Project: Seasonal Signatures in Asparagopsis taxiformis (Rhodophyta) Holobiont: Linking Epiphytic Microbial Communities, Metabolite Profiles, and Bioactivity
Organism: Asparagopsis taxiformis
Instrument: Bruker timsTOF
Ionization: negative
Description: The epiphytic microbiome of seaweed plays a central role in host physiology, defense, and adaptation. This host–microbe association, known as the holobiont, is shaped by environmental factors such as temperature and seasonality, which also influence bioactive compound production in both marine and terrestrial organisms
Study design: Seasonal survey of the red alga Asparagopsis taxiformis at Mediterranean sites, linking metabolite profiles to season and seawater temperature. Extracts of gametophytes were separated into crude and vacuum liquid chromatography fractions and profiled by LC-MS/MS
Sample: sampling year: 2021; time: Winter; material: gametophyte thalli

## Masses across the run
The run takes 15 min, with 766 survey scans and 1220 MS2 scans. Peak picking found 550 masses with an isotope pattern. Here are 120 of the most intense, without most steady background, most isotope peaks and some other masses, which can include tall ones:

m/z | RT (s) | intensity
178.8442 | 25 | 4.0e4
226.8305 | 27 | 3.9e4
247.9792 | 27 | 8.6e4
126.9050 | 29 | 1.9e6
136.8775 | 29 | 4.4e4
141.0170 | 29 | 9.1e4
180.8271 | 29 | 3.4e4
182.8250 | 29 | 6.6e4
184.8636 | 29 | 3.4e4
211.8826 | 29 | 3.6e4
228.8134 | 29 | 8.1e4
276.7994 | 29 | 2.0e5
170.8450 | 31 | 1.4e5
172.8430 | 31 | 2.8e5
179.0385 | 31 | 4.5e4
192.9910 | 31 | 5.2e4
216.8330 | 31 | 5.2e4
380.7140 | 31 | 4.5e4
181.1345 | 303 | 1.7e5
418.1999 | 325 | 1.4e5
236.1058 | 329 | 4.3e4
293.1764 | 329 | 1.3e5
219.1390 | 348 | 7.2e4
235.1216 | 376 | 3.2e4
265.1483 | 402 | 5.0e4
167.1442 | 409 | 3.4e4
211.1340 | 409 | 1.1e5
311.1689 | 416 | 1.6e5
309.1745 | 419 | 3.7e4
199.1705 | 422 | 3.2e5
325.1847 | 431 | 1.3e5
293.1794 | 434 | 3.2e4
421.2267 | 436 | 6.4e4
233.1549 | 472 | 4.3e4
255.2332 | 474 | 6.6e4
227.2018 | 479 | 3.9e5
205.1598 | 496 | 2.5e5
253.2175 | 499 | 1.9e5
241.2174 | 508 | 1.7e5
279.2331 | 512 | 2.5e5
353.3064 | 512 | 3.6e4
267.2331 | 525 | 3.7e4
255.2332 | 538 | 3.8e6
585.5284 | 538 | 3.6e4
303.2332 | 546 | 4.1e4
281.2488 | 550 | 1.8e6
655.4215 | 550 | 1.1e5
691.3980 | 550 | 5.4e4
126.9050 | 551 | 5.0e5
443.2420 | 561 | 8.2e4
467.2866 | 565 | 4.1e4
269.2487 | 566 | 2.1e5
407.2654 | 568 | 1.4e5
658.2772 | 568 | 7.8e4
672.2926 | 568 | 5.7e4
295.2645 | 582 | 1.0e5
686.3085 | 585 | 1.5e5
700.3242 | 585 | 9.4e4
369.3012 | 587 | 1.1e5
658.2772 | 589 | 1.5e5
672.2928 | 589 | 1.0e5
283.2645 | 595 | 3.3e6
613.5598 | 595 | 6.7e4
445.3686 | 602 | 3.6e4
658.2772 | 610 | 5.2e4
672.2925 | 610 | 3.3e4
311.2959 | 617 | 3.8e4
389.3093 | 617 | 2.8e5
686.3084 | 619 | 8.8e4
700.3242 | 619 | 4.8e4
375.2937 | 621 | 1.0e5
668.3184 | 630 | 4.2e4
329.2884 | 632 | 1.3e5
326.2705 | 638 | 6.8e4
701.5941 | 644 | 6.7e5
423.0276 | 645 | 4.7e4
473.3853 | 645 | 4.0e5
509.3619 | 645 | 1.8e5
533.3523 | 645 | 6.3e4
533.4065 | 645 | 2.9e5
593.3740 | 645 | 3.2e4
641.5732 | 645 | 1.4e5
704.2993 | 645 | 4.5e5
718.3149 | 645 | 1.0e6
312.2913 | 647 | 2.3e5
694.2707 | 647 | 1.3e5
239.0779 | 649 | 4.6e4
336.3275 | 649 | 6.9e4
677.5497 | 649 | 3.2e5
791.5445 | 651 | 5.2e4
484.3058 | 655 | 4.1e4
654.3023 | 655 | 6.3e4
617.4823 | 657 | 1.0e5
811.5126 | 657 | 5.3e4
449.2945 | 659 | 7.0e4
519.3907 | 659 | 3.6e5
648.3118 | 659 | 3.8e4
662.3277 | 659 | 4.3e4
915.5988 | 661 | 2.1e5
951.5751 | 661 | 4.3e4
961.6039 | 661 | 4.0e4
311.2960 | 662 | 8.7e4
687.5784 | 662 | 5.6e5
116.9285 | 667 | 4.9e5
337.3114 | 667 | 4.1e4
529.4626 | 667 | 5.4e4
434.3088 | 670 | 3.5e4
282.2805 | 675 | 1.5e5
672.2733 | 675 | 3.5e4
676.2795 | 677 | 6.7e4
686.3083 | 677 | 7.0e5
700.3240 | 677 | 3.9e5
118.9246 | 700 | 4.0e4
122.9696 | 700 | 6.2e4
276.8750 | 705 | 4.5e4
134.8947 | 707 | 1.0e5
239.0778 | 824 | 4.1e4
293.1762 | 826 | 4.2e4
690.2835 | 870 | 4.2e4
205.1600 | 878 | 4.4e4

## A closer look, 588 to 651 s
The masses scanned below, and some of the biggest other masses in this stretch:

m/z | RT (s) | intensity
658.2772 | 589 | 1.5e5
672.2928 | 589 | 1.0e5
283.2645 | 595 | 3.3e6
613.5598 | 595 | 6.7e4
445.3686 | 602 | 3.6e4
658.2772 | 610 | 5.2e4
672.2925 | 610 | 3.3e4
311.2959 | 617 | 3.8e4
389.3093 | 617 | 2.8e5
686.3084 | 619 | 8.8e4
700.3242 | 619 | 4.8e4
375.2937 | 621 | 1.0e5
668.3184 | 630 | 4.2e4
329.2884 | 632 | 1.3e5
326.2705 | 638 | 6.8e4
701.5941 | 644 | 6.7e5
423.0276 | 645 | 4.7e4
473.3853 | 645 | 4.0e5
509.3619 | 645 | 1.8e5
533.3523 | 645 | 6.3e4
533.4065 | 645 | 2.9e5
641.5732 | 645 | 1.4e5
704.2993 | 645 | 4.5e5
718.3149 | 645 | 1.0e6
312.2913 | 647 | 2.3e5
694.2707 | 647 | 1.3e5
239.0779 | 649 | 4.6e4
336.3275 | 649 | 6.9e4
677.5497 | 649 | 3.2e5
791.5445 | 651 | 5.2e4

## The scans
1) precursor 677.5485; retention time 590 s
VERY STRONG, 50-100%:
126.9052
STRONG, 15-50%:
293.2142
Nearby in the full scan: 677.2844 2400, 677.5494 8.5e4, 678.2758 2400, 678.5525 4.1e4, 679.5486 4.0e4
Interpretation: Reads as inorganic or metal-containing ion. A better scan would help confirm this.

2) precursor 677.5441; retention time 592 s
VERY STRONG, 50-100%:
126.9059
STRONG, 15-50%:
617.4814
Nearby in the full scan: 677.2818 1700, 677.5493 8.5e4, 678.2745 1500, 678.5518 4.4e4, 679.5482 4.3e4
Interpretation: Reads as inorganic or metal-containing ion. A better scan would help confirm this.

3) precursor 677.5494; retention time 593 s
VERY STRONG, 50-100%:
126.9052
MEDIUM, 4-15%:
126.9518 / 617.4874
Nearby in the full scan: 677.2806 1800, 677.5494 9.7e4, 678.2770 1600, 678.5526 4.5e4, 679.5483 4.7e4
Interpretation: Reads as inorganic or metal-containing ion. A better scan would help confirm this.

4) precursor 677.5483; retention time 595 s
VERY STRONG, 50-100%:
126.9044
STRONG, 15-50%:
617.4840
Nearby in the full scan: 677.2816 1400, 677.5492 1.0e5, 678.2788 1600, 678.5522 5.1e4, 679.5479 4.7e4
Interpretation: Reads as inorganic or metal-containing ion. A better scan would help confirm this.

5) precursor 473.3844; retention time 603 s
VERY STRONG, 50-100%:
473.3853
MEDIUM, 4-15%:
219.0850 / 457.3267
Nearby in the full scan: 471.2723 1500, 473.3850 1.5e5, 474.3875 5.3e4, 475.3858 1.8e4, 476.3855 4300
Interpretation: Ion formula probably C27H53O6-. This ion alone may not settle the call.

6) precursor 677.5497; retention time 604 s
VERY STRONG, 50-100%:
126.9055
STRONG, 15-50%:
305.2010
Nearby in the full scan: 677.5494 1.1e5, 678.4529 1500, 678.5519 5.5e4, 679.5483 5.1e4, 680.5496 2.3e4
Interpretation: Reads as inorganic or metal-containing ion. A better scan would help confirm this.

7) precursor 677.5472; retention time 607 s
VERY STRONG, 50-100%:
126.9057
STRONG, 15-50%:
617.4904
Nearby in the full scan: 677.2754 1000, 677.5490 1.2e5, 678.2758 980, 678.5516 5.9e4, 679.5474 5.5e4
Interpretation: Reads as inorganic or metal-containing ion. A better scan would help confirm this.

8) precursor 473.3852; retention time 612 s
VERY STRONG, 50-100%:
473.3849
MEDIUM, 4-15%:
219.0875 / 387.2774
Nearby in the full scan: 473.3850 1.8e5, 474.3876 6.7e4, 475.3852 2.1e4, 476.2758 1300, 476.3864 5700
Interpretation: Ion formula probably C27H53O6-. This ion alone may not settle the call.

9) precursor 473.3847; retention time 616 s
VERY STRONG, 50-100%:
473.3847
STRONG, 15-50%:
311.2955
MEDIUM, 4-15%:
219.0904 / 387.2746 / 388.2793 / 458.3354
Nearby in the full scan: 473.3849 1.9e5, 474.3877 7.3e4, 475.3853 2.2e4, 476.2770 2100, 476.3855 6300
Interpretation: Ion formula probably C27H53O6-.
Peaks:
- 473.3847: C27H53O6- (precursor)
- 387.2746: C21H39O6-
- 311.2955: C20H39O2-

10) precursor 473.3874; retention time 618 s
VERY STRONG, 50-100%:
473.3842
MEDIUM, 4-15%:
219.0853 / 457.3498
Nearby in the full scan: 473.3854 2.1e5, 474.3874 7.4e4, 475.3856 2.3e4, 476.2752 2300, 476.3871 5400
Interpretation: Ion formula probably C27H53O6-. A better scan would help confirm this.

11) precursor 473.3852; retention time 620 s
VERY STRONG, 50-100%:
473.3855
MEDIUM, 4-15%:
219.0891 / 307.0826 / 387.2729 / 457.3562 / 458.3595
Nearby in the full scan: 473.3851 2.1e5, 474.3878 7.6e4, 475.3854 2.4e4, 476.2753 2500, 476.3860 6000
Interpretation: Ion formula probably C27H53O6-. A better scan would help confirm this.

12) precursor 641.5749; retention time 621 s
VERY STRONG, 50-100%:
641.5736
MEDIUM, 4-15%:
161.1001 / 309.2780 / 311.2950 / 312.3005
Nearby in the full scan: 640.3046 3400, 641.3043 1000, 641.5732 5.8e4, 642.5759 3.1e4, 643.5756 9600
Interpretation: Ion formula probably C39H77O6-. A better scan would help confirm this.

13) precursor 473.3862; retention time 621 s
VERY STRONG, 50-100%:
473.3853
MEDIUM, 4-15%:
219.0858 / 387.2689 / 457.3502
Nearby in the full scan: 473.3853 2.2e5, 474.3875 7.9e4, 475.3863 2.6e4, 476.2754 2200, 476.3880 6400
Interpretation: Ion formula probably C27H53O6-. A better scan would help confirm this.

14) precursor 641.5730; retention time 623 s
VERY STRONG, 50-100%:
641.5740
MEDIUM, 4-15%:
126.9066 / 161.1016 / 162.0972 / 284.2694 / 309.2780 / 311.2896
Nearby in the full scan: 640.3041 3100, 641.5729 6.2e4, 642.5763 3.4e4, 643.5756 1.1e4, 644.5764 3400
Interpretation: Ion formula probably C39H77O6-. A better scan would help confirm this.

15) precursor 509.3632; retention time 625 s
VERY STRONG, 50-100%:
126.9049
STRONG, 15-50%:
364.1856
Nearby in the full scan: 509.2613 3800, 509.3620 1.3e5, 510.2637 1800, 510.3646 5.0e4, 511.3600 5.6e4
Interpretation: Ion formula probably C27H54ClO6-. This ion alone may not settle the call. Much of the strong signal is not assigned to this ion.

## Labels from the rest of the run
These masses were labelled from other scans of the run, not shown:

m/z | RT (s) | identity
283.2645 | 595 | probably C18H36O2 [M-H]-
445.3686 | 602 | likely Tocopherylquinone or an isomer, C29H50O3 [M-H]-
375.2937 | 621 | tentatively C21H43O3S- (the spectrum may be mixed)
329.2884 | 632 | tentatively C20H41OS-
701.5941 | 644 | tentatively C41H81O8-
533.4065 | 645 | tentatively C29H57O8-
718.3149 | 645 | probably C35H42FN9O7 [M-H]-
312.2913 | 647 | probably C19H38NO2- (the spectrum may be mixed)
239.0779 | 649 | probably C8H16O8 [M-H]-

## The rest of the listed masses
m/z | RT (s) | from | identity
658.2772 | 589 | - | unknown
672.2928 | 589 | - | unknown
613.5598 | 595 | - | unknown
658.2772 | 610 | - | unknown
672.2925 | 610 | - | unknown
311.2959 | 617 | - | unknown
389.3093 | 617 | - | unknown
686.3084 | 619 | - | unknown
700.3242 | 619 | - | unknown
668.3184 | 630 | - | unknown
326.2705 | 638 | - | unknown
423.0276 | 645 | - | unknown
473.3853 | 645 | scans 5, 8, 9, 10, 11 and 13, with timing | probably [M-H]- of the molecule that gives 533.4065 (tentatively C27H54O6)
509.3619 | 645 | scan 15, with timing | probably [M+Cl]- of the molecule that gives 533.4065 (tentatively C27H54O6)
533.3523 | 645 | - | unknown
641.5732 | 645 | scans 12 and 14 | tentatively C39H77O6-
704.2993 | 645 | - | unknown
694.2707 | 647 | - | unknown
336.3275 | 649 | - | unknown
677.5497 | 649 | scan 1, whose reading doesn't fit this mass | unknown
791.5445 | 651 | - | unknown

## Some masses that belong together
- At 645 s, 3 masses probably come from one molecule, C27H54O6: 533.4065 [M+CH3COO]-, 473.3853 [M-H]- and 509.3619 [M+Cl]-.